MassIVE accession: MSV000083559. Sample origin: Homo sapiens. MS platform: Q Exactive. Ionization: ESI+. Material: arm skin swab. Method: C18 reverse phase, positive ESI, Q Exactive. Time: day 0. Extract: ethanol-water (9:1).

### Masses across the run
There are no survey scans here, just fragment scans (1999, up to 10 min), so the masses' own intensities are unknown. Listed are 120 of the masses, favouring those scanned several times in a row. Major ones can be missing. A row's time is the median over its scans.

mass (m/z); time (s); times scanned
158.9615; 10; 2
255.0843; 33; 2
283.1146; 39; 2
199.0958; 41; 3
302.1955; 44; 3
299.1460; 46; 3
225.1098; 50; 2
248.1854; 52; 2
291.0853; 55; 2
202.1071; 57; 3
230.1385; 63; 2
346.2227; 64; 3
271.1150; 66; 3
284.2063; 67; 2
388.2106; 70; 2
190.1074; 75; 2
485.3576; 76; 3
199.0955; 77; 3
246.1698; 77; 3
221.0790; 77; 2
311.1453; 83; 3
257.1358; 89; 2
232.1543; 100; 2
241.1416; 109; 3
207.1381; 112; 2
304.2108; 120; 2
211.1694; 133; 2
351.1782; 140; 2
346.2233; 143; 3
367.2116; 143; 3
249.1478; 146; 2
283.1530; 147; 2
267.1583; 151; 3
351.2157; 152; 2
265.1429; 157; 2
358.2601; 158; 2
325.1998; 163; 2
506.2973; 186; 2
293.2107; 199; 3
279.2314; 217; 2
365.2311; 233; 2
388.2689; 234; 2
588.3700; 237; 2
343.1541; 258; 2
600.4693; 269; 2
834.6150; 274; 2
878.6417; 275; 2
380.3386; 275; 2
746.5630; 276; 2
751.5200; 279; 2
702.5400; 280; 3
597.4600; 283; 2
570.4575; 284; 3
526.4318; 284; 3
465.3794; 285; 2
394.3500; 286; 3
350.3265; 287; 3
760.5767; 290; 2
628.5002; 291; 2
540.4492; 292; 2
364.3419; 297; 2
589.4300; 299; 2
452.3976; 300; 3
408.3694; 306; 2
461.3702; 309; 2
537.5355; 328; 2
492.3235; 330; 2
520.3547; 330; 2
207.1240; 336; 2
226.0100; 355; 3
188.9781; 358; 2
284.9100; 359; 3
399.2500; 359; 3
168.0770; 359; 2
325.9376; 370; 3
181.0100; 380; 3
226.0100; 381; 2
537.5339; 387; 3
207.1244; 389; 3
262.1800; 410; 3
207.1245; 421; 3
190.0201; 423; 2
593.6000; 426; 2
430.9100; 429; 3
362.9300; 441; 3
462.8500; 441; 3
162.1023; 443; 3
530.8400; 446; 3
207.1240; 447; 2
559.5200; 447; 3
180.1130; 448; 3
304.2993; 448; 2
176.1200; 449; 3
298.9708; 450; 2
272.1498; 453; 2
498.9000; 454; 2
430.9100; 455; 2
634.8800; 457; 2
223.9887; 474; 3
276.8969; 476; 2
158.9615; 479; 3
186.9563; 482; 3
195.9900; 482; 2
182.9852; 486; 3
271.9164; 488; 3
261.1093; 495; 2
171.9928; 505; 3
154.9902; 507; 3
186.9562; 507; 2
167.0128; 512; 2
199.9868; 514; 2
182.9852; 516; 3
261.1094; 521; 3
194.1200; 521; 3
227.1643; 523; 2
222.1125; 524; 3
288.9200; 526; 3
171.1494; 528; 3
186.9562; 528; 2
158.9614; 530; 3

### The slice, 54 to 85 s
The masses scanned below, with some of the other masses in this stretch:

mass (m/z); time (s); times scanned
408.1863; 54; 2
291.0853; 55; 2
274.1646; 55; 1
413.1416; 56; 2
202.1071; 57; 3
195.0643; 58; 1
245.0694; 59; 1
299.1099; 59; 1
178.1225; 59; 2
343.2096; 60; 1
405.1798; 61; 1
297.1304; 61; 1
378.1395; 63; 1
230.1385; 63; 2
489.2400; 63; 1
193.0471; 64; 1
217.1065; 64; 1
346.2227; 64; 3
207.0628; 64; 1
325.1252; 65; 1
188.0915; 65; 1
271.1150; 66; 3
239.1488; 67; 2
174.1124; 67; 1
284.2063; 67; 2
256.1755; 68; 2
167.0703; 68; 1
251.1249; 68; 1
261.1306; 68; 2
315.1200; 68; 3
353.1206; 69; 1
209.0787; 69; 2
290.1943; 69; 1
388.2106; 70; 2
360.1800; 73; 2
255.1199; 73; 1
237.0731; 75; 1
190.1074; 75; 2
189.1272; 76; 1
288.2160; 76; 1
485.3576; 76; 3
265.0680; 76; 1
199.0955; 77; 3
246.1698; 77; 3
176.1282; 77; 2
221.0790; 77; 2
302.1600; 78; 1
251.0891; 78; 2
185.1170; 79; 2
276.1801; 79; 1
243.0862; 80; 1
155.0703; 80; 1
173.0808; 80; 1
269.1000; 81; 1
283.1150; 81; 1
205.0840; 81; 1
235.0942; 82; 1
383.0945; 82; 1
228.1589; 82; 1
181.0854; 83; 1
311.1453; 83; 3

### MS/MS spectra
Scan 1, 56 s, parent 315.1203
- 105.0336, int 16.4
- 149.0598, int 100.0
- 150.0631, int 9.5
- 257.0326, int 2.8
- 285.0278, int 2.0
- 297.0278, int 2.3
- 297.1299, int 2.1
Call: Unassigned.

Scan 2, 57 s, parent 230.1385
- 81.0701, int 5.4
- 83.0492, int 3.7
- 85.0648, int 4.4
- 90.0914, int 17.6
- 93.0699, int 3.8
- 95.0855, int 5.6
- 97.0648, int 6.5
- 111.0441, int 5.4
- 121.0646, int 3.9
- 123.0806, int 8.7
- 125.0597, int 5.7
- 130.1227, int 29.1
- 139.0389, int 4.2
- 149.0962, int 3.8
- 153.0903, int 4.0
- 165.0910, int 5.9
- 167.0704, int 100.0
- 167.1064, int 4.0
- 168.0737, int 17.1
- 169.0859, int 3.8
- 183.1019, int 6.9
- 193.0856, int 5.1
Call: The ion is C11H20NO4+.
Annotated peaks: 81.0701 C6H9+ (C5H11NO4 lost) | 85.0648 C5H9O+ (C6H11NO3 lost) | 95.0855 C7H11+ (C4H9NO4 lost) | 97.0648 C6H9O+ (C5H11NO3 lost) | 111.0441 C6H7O2+ (C5H13NO2 lost) | 125.0597 C7H9O2+ (C4H11NO2 lost) | 153.0903 C9H13O2+ (C2H7NO2 lost) | 165.0910 C10H13O2+ | 167.0704 C9H11O3+ | 167.1064 C10H15O2+ (CH5NO2 lost) | 183.1019 C10H15O3+ (CH5NO lost)

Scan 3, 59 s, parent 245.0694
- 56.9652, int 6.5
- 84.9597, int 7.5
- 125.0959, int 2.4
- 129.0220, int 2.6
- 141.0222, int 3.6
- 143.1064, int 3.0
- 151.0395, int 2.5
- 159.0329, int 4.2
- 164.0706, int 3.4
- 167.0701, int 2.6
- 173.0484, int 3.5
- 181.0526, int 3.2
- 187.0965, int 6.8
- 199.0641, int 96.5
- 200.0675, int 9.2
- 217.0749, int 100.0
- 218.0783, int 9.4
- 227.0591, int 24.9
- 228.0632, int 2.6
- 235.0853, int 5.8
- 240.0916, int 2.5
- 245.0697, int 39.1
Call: Likely metal adduct ion.

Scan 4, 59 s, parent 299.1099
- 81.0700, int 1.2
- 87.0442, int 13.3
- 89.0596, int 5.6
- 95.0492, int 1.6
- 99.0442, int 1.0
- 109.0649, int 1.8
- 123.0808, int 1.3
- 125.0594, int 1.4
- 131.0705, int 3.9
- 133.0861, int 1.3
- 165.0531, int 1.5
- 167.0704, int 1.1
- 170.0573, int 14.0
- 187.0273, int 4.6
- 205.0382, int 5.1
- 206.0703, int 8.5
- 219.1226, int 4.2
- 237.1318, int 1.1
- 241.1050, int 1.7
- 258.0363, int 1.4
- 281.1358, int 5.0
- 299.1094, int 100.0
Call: Best ion formula, uncertain: C12H20NaO7+. This spectrum alone may not be enough to confirm it.
Chance of each structure for C12H20O7 [M+Na]+: Triethyl citrate, CCOC(=O)CC(O)(CC(=O)OCC)C(=O)OCC 0.44 | none of these 0.56
Annotated peaks: 81.0700 C6H9+ | 87.0442 C4H7O2+ | 89.0596 C4H9O2+ | 95.0492 C6H7O+ | 99.0442 C5H7O2+ | 109.0649 C7H9O+ (C5H11NaO6 lost) | 125.0594 C7H9O2+ (C5H11NaO5 lost) | 131.0705 C6H11O3+ (C6H9NaO4 lost) | 133.0861 C6H13O3+ (C6H7NaO4 lost) | 165.0531 C7H10NaO3+ (C5H10O4 lost) | 167.0704 C9H11O3+ | 170.0573 C8H10O4+• | 219.1226 C10H19O5+ (C2HNaO2 lost) | 241.1050 C10H18NaO5+ (C2H2O2 lost) | 299.1094 C12H20NaO7+ (precursor)

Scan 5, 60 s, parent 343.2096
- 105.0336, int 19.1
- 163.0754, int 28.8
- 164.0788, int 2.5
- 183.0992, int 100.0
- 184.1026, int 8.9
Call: The ion is C16H32NaO6+.
Annotated peaks: 105.0336 C7H5O+ | 163.0754 C10H11O2+ | 183.0992 C8H16NaO3+ (C8H16O3 lost)

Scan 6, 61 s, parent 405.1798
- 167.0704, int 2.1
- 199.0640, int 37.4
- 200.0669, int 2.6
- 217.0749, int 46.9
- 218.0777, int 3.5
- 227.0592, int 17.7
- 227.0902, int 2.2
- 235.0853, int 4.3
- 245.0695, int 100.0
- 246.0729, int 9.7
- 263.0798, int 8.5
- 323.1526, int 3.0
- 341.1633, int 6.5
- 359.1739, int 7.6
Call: Ranked ion formulas (unconfirmed): C16H29N4O6S+, score 0.24.

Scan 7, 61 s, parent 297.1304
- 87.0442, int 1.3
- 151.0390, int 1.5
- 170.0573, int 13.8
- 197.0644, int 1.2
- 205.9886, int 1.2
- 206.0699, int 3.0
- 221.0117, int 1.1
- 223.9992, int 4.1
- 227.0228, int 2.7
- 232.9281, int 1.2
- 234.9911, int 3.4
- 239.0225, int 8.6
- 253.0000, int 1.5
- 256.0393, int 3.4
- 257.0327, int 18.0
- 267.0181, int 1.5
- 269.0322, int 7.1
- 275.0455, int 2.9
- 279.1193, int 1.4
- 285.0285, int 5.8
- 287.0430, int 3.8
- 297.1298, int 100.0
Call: Best ion formula, uncertain: C13H22NaO6+. This spectrum alone may not be enough to confirm it.

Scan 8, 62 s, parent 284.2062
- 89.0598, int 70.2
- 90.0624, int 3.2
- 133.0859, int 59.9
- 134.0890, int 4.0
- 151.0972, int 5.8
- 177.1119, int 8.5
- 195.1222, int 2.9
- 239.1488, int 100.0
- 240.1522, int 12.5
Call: [M+NH4]+ of C12H26O6; best candidate, uncertain: 3,6,9,12,15-Pentaoxaheptadecan-1-ol, CCOCCOCCOCCOCCOCCO. Likely class: Organooxygen compounds.
Chance of each structure for C12H26O6 [M+NH4]+: 3,6,9,12,15-Pentaoxaheptadecan-1-ol, CCOCCOCCOCCOCCOCCO 0.55 | none of these 0.45
Annotated peaks: 89.0598 C4H9O2+ | 133.0859 C6H13O3+ | 151.0972 C6H15O4+ (C6H15NO2 lost) | 239.1488 C10H23O6+ (C2H7N lost)

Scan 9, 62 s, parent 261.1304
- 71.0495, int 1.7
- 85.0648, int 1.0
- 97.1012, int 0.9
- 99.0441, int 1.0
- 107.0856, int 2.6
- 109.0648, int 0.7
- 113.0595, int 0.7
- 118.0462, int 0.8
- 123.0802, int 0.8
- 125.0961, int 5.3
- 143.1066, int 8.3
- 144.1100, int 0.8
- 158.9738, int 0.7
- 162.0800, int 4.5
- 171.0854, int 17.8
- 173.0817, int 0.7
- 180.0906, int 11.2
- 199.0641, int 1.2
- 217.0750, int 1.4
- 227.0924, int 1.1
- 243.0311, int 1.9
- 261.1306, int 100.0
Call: The ion is C10H22NaO6+. This ion alone may not settle the call.

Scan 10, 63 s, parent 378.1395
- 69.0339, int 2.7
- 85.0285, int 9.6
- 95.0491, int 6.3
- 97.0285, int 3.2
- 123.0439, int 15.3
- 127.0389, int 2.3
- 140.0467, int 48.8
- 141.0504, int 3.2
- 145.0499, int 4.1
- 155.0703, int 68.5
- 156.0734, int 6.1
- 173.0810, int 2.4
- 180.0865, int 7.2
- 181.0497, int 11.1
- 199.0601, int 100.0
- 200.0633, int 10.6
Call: Glucosyringic acid, COc1cc(C(=O)O)cc(OC)c1OC1OC(CO)C(O)C(O)C1O or a close isomer (C15H20O10, [M+NH4]+). Likely class: Tannins.
Chance of each structure for C15H20O10 [M+NH4]+: Glucosyringic acid, COc1cc(C(=O)O)cc(OC)c1OC1OC(CO)C(O)C(O)C1O 0.40 | Benzoic acid + 1O, 2MeO, O-Hex, COc1cc(C(=O)OC2OC(CO)C(O)C(O)C2O)cc(OC)c1O 0.12 | none of these 0.48
Annotated peaks: 85.0285 C4H5O2+ | 95.0491 C6H7O+ | 123.0439 C7H7O2+ | 140.0467 C7H8O3+• | 145.0499 C6H9O4+ | 155.0703 C8H11O3+ | 180.0865 C6H14NO5+ (C9H10O5 lost) | 181.0497 C9H9O4+ (C6H15NO6 lost) | 199.0601 C9H11O5+ (C6H13NO5 lost)

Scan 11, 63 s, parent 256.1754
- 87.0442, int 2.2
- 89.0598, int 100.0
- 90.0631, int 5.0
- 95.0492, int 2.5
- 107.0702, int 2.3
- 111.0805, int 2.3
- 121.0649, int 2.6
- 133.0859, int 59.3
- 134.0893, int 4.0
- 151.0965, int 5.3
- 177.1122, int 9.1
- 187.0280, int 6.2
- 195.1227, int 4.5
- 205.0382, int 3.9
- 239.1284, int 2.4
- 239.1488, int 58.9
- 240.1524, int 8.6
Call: Likely pentaethylene glycol, OCCOCCOCCOCCOCCO (C10H22O6, [M+NH4]+).
Chance of each structure for C10H22O6 [M+NH4]+: pentaethylene glycol, OCCOCCOCCOCCOCCO 0.89 | none of these 0.11
Annotated peaks: 89.0598 C4H9O2+ (*CCOCCO) | 133.0859 C6H13O3+ (*CCOCCOCCO) | 151.0965 C6H15O4+ (*OCCOCCOCCO) | 177.1122 C8H17O4+ (*CCOCCOCCOCCO) | 195.1227 C8H19O5+ (*OCCOCCOCCOCCO) | 239.1488 C10H23O6+ (NH3 lost)

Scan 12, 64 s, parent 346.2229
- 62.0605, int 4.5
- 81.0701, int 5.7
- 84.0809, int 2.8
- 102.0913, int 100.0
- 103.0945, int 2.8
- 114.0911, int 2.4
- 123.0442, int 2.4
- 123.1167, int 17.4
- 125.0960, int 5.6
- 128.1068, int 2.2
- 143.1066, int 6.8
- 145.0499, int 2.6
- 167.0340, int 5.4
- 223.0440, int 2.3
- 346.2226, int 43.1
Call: Likely formula C17H31NO6 ([M+H]+, ion C17H32NO6+).
Chance of each structure for C17H31NO6 [M+H]+: CC1(C)CC(OC(=O)CCC(=O)OCCO)CC(C)(C)N1CCO (in silico) 0.16 | CC1(C)CC(OCCOC(=O)CCC(=O)O)CC(C)(C)N1CCO (in silico) 0.05 | none of these 0.79
Annotated peaks: 62.0605 C2H8NO+ | 81.0701 C6H9+ | 102.0913 C5H12NO+ | 123.1167 C9H15+ | 143.1066 C8H15O2+ | 167.0340 C8H7O4+ | 346.2226 C17H32NO6+ (precursor)

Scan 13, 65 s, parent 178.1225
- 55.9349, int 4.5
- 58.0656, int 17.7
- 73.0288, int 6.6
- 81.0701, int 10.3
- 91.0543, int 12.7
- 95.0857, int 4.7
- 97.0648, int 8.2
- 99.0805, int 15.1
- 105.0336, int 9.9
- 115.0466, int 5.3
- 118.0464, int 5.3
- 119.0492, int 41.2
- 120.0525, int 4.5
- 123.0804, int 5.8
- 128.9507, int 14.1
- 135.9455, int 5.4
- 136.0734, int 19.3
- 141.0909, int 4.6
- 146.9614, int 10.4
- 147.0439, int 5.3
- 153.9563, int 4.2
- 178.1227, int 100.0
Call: The ion is C11H16NO+.
Chance of each structure: Deterenol, CC(C)NCC(O)c1ccc(O)cc1 as [M+H-H2O]+ 0.16 | trimethyl(phenacyl)azanium, C[N+](C)(C)CC(=O)c1ccccc1 as [M]+ 0.09 | none of these 0.75
Annotated peaks: 58.0656 C3H8N+ (C8H8O lost) | 81.0701 C6H9+ (C5H7NO lost) | 91.0543 C7H7+ (C4H9NO lost) | 95.0857 C7H11+ (C4H5NO lost) | 97.0648 C6H9O+ (C5H7N lost) | 99.0805 C6H11O+ (C5H5N lost) | 105.0336 C7H5O+ (C4H11N lost) | 119.0492 C8H7O+ (C3H9N lost) | 178.1227 C11H16NO+ (precursor)

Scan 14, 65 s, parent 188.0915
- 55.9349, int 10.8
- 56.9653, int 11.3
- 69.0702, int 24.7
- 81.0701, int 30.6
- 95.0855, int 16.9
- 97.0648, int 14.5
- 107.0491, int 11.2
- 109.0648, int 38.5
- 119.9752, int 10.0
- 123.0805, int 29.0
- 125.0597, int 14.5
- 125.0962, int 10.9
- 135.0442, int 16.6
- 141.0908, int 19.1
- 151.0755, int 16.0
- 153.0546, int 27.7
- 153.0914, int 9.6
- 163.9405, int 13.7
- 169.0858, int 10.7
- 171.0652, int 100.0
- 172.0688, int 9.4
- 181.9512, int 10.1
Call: Likely formula C8H10O4 ([M+NH4]+, ion C8H14NO4+).
Annotated peaks: 69.0702 C5H9+ (C3H5NO4 lost) | 81.0701 C6H9+ (C2H5NO4 lost) | 95.0855 C7H11+ (CH3NO4 lost) | 97.0648 C6H9O+ (C2H5NO3 lost) | 107.0491 C7H7O+ | 109.0648 C7H9O+ (CH5NO3 lost) | 125.0597 C7H9O2+ (CH5NO2 lost) | 135.0442 C8H7O2+ (2 H2O + NH3 lost) | 153.0546 C8H9O3+ (H2O + NH3 lost) | 171.0652 C8H11O4+ (NH3 lost)

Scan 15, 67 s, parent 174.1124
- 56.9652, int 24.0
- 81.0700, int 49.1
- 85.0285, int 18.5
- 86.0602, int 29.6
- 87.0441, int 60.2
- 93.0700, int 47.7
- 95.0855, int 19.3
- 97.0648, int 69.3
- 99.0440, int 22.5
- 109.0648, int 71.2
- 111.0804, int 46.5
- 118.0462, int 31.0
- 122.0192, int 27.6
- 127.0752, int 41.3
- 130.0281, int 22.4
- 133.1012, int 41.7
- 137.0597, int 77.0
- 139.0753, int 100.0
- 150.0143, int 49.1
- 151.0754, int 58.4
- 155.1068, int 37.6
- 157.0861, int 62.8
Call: The ion is C8H16NO3+.
Annotated peaks: 81.0700 C6H9+ (C2H7NO3 lost) | 85.0285 C4H5O2+ (C4H11NO lost) | 87.0441 C4H7O2+ (C4H9NO lost) | 93.0700 C7H9+ | 95.0855 C7H11+ (CH5NO3 lost) | 97.0648 C6H9O+ (C2H7NO2 lost) | 99.0440 C5H7O2+ (C3H9NO lost) | 109.0648 C7H9O+ | 111.0804 C7H11O+ (CH5NO2 lost) | 127.0752 C7H11O2+ (CH5NO lost) | 139.0753 C8H11O2+ (H2O + NH3 lost) | 157.0861 C8H13O3+ (NH3 lost)

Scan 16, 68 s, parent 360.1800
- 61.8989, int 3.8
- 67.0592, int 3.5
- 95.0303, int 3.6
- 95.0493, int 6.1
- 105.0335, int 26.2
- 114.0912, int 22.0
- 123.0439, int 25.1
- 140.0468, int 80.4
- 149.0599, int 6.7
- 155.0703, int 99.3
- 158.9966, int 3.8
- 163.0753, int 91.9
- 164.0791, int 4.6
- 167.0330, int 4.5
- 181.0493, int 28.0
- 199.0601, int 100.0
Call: Best ion formula, uncertain: C20H26NO5+.
Annotated peaks: 95.0493 C6H7O+ | 105.0335 C7H5O+ | 123.0439 C7H7O2+ | 140.0468 C7H8O3+• | 149.0599 C9H9O2+ | 155.0703 C8H11O3+ | 163.0753 C10H11O2+ (C10H15NO3 lost) | 167.0330 C8H7O4+ (C12H19NO lost) | 181.0493 C9H9O4+ (C11H17NO lost) | 199.0601 C9H11O5+ (C11H15N lost)

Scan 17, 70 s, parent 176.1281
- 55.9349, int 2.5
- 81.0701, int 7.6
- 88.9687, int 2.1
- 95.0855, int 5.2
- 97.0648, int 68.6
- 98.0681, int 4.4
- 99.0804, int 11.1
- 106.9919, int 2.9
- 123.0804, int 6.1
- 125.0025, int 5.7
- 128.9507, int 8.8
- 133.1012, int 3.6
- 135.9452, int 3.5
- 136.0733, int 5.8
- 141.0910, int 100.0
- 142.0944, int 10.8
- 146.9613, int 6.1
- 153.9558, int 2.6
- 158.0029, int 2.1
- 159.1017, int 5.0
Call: Likely formula C8H14O3 ([M+NH4]+, ion C8H18NO3+).
Chance of each structure for C8H14O3 [M+NH4]+: 5-ethyl-5-[(1R)-1-hydroxyethyl]oxolan-2-one, CCC1(C(C)O)CCC(=O)O1 0.05 | 4-ethyl-5-oxohexanoic acid, CCC(CCC(=O)O)C(C)=O 0.05 | 6-(1-hydroxyethyl)-5-methyloxan-2-one, CC(O)C1OC(=O)CCC1C 0.04 | none of these 0.86
Annotated peaks: 81.0701 C6H9+ | 95.0855 C7H11+ | 97.0648 C6H9O+ | 99.0804 C6H11O+ (C2H7NO2 lost) | 141.0910 C8H13O2+ (H2O + NH3 lost) | 159.1017 C8H15O3+ (NH3 lost)

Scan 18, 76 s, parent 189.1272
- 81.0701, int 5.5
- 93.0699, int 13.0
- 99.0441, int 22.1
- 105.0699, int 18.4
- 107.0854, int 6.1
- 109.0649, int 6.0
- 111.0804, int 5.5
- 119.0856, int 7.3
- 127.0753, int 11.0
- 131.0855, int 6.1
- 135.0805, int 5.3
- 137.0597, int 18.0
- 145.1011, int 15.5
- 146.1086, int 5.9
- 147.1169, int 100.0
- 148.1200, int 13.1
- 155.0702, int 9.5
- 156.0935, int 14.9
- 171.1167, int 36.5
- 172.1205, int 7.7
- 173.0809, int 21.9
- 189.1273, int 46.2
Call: Best ion formula, uncertain: C13H17O+.
Annotated peaks: 81.0701 C6H9+ (C7H8O lost) | 93.0699 C7H9+ (C6H8O lost) | 105.0699 C8H9+ (C5H8O lost) | 107.0854 C8H11+ (C5H6O lost) | 109.0649 C7H9O+ (C6H8 lost) | 111.0804 C7H11O+ (C6H6 lost) | 119.0856 C9H11+ (C4H6O lost) | 131.0855 C10H11+ (C3H6O lost) | 135.0805 C9H11O+ (C4H6 lost) | 145.1011 C11H13+ (C2H4O lost) | 147.1169 C11H15+ (C2H2O lost) | 156.0935 C12H12+• | 171.1167 C13H15+ (H2O lost) | 189.1273 C13H17O+ (precursor)

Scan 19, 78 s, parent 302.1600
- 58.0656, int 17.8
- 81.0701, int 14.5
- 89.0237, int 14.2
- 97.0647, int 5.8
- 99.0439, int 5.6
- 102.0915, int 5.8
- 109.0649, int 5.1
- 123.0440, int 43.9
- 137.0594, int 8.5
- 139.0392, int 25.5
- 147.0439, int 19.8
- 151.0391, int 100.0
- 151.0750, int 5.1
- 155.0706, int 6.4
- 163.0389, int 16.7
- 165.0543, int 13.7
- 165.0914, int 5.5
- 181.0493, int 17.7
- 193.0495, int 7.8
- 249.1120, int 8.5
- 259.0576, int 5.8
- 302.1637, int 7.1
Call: Likely formula C14H20O6 ([M+NH4]+, ion C14H24NO6+).
Annotated peaks: 81.0701 C6H9+ | 89.0237 C3H5O3+ | 97.0647 C6H9O+ | 99.0439 C5H7O2+ | 109.0649 C7H9O+ (C7H15NO5 lost) | 123.0440 C7H7O2+ (C7H17NO4 lost) | 137.0594 C8H9O2+ (C6H15NO4 lost) | 139.0392 C7H7O3+ (C7H17NO3 lost) | 147.0439 C9H7O2+ | 151.0391 C8H7O3+ | 151.0750 C9H11O2+ (C5H13NO4 lost) | 155.0706 C8H11O3+ (C6H13NO3 lost) | 163.0389 C9H7O3+ | 165.0543 C9H9O3+ | 165.0914 C10H13O2+ (C4H11NO4 lost) | 249.1120 C14H17O4+ (2 H2O + NH3 lost)

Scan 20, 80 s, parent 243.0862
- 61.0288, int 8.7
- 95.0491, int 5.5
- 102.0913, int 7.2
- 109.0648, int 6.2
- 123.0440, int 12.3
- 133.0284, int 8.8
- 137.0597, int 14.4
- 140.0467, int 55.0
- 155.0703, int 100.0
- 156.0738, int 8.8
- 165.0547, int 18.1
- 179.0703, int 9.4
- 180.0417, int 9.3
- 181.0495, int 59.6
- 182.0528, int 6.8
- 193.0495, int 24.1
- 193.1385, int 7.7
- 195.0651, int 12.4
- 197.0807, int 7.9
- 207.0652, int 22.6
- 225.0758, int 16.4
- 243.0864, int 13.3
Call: Likely formula C11H14O6 ([M+H]+, ion C11H15O6+). Likely class: Organooxygen compounds.
Chance of each structure for C11H14O6 [M+H]+: 2,3-dihydroxy-1-(4-hydroxy-3,5-dimethoxyphenyl)propan-1-one, COc1cc(C(=O)C(O)CO)cc(OC)c1O 0.48 | methyl 2-hydroxy-2-(4-hydroxy-3,5-dimethoxyphenyl)acetate, COC(=O)C(O)c1cc(OC)c(O)c(OC)c1 0.04 | none of these 0.48
Annotated peaks: 61.0288 C2H5O2+ (C9H10O4 lost) | 95.0491 C6H7O+ (C5H8O5 lost) | 109.0648 C7H9O+ (C4H6O5 lost) | 123.0440 C7H7O2+ (C4H8O4 lost) | 133.0284 C8H5O2+ | 137.0597 C8H9O2+ (C3H6O4 lost) | 140.0467 C7H8O3+• | 155.0703 C8H11O3+ (C3H4O3 lost) | 165.0547 C9H9O3+ (C2H6O3 lost) | 179.0703 C10H11O3+ (CH2O2 + H2O lost) | 181.0495 C9H9O4+ (C2H6O2 lost) | 193.0495 C10H9O4+ | 195.0651 C10H11O4+ (CH4O2 lost) | 197.0807 C10H13O4+ (CH2O2 lost) | 207.0652 C11H11O4+ (2 H2O lost) | 225.0758 C11H13O5+ (H2O lost) | 243.0864 C11H15O6+ (precursor)

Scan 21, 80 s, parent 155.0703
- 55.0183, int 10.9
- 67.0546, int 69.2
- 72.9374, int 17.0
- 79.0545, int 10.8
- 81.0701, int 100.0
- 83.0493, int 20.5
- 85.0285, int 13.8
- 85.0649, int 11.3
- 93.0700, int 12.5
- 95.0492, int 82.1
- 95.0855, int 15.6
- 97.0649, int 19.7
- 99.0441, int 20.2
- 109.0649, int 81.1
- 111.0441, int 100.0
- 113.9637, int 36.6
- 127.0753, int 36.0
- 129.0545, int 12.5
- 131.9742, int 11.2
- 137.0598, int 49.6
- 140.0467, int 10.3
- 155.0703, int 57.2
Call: The ion is C8H11O3+.
Annotated peaks: 55.0183 C3H3O+ (C5H8O2 lost) | 67.0546 C5H7+ (C3H4O3 lost) | 79.0545 C6H7+ (C2H4O3 lost) | 81.0701 C6H9+ (C2H2O3 lost) | 83.0493 C5H7O+ (C3H4O2 lost) | 85.0285 C4H5O2+ (C4H6O lost) | 85.0649 C5H9O+ (C3H2O2 lost) | 93.0700 C7H9+ (CH2O3 lost) | 95.0492 C6H7O+ (C2H4O2 lost) | 97.0649 C6H9O+ (C2H2O2 lost) | 99.0441 C5H7O2+ (C3H4O lost) | 109.0649 C7H9O+ (CH2O2 lost) | 111.0441 C6H7O2+ (C2H4O lost) | 127.0753 C7H11O2+ (CO lost) | 129.0545 C6H9O3+ (C2H2 lost) | 137.0598 C8H9O2+ (H2O lost) | 140.0467 C7H8O3+• | 155.0703 C8H11O3+ (precursor)

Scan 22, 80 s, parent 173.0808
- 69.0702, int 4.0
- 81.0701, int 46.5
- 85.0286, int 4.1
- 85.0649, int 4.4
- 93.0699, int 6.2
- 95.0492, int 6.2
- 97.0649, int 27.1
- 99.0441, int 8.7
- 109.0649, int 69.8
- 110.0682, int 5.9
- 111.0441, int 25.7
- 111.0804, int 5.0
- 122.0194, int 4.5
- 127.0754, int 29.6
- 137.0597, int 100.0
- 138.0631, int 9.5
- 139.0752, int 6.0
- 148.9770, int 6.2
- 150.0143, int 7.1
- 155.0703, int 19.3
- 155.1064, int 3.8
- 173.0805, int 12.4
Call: The ion is C8H13O4+.
Annotated peaks: 81.0701 C6H9+ (C2H4O4 lost) | 85.0286 C4H5O2+ (C4H8O2 lost) | 85.0649 C5H9O+ (C3H4O3 lost) | 93.0699 C7H9+ (CH4O4 lost) | 95.0492 C6H7O+ (C2H6O3 lost) | 97.0649 C6H9O+ (C2H4O3 lost) | 99.0441 C5H7O2+ (C3H6O2 lost) | 109.0649 C7H9O+ (CH2O2 + H2O lost) | 111.0441 C6H7O2+ (C2H6O2 lost) | 111.0804 C7H11O+ (CH2O3 lost) | 127.0754 C7H11O2+ (CH2O2 lost) | 137.0597 C8H9O2+ (2 H2O lost) | 155.0703 C8H11O3+ (H2O lost) | 173.0805 C8H13O4+ (precursor)

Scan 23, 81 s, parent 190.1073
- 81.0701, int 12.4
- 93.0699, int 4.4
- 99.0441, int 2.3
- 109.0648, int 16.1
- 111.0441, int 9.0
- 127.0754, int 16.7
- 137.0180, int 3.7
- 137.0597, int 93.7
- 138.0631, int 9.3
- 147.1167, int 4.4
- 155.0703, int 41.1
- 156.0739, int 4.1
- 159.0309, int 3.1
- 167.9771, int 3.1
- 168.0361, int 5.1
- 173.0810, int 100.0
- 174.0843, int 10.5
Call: The ion is C8H16NO4+.
Annotated peaks: 81.0701 C6H9+ (C2H7NO4 lost) | 93.0699 C7H9+ | 109.0648 C7H9O+ | 111.0441 C6H7O2+ | 127.0754 C7H11O2+ (CH5NO2 lost) | 137.0597 C8H9O2+ (2 H2O + NH3 lost) | 155.0703 C8H11O3+ (H2O + NH3 lost) | 173.0810 C8H13O4+ (NH3 lost)

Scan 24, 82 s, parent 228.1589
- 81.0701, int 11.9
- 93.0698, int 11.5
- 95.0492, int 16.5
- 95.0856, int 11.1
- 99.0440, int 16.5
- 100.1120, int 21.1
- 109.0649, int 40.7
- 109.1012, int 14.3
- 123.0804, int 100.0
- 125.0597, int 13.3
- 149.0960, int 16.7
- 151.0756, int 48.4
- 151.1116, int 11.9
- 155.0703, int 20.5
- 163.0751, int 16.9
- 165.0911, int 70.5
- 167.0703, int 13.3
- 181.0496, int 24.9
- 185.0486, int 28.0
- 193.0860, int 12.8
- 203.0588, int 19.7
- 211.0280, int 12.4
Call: The ion is C12H22NO3+.
Annotated peaks: 81.0701 C6H9+ (C6H13NO3 lost) | 93.0698 C7H9+ (C5H13NO3 lost) | 95.0492 C6H7O+ (C6H15NO2 lost) | 95.0856 C7H11+ (C5H11NO3 lost) | 99.0440 C5H7O2+ (C7H15NO lost) | 109.0649 C7H9O+ (C5H13NO2 lost) | 109.1012 C8H13+ (C4H9NO3 lost) | 125.0597 C7H9O2+ (C5H13NO lost) | 149.0960 C10H13O+ | 151.0756 C9H11O2+ | 151.1116 C10H15O+ (C2H7NO2 lost) | 155.0703 C8H11O3+ (C4H11N lost) | 165.0911 C10H13O2+

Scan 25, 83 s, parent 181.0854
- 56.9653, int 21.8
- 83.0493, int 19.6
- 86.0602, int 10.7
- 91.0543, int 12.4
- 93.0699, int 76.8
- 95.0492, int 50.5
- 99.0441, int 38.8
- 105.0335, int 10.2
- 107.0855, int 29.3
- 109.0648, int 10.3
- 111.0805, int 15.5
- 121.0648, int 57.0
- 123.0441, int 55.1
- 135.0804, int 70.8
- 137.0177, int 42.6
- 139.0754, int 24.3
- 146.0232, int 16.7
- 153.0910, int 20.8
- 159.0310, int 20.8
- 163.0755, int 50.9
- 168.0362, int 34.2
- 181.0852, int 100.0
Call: The ion is C10H13O3+.
Annotated peaks: 83.0493 C5H7O+ (C5H6O2 lost) | 91.0543 C7H7+ (C3H6O3 lost) | 93.0699 C7H9+ (C3H4O3 lost) | 95.0492 C6H7O+ (C4H6O2 lost) | 99.0441 C5H7O2+ (C5H6O lost) | 105.0335 C7H5O+ (C3H8O2 lost) | 107.0855 C8H11+ (C2H2O3 lost) | 109.0648 C7H9O+ (C3H4O2 lost) | 111.0805 C7H11O+ (C3H2O2 lost) | 121.0648 C8H9O+ (C2H4O2 lost) | 123.0441 C7H7O2+ (C3H6O lost) | 135.0804 C9H11O+ (CH2O2 lost) | 139.0754 C8H11O2+ (C2H2O lost) | 153.0910 C9H13O2+ (CO lost) | 163.0755 C10H11O2+ (H2O lost) | 181.0852 C10H13O3+ (precursor)

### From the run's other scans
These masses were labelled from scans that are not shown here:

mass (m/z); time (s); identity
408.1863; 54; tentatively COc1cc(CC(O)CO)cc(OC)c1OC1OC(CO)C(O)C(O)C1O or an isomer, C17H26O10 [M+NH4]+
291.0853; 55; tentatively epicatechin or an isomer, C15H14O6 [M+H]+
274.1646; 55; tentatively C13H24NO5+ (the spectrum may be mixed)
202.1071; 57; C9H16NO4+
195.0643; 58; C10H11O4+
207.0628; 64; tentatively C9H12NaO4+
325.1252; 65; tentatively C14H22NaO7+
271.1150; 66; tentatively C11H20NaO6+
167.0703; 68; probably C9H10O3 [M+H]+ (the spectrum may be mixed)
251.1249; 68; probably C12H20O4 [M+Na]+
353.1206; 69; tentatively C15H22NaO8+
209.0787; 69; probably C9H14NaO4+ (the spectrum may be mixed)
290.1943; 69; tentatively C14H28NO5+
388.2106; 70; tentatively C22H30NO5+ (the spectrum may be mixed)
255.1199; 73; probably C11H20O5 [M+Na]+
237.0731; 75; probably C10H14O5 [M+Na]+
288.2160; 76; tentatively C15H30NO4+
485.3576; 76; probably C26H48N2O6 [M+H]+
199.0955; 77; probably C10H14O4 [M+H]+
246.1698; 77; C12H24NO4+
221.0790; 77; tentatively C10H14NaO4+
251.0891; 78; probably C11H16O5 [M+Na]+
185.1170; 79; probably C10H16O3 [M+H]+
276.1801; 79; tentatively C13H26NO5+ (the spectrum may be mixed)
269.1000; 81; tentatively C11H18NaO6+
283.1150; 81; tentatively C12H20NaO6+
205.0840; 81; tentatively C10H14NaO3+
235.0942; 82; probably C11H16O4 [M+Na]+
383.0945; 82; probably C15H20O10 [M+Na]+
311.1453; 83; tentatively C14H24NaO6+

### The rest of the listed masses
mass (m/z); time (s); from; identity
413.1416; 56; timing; probably [M+Na]+ of the molecule that gives 408.1863 (tentatively COc1cc(CC(O)CO)cc(OC)c1OC1OC(CO)C(O)C(O)C1O or an isomer)
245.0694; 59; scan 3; probably a metal adduct ion
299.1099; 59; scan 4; tentatively C12H20NaO7+
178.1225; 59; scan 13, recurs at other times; C11H16NO+ (perhaps background, or a peak's tail)
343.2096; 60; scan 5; C16H32NaO6+
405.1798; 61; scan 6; not assigned
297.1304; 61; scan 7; tentatively C13H22NaO6+
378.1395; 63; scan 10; Glucosyringic acid or an isomer, C15H20O10 [M+NH4]+
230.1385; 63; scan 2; C11H20NO4+
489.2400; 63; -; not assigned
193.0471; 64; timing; probably [M+Na]+ of the molecule that gives 188.0915 (C8H10O4)
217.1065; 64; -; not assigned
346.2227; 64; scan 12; probably C17H31NO6 [M+H]+
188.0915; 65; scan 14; probably C8H10O4 [M+NH4]+
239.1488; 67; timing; probably [M+H]+ of the molecule that gives 256.1755 (likely pentaethylene glycol), usually a lab contaminant
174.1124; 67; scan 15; C8H16NO3+
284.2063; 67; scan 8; tentatively 3,6,9,12,15-Pentaoxaheptadecan-1-ol, C12H26O6 [M+NH4]+, usually a lab contaminant
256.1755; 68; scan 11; likely pentaethylene glycol, C10H22O6 [M+NH4]+, usually a lab contaminant
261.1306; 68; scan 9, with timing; probably [M+Na]+ of the molecule that gives 256.1755 (likely pentaethylene glycol), usually a lab contaminant
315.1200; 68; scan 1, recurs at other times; not assigned (perhaps background, or a peak's tail)
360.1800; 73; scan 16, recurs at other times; tentatively C20H26NO5+ (perhaps background, or a peak's tail)
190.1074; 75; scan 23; C8H16NO4+
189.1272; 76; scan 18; tentatively C13H17O+
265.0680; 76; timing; probably [M+Na]+ of the molecule that gives 243.0862 (C11H14O6)
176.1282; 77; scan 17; probably C8H14O3 [M+NH4]+
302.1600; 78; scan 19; probably C14H20O6 [M+NH4]+
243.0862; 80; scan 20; probably C11H14O6 [M+H]+
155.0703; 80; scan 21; C8H11O3+
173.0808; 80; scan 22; C8H13O4+
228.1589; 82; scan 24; C12H22NO3+
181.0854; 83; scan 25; C10H13O3+

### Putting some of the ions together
- At 54 s, 2 masses probably come from one molecule, tentatively COc1cc(CC(O)CO)cc(OC)c1OC1OC(CO)C(O)C(O)C1O or an isomer (C17H26O10): 408.1863 [M+NH4]+ and 413.1416 [M+Na]+.
- At 65 s, 2 masses probably come from one molecule, C8H10O4: 188.0915 [M+NH4]+ and 193.0471 [M+Na]+.
- At 68 s, 3 masses probably come from one molecule, likely pentaethylene glycol (C10H22O6), usually a lab contaminant: 256.1755 [M+NH4]+, 239.1488 [M+H]+ and 261.1306 [M+Na]+.
- At 80 s, 2 masses probably come from one molecule, C11H14O6: 243.0862 [M+H]+ and 265.0680 [M+Na]+.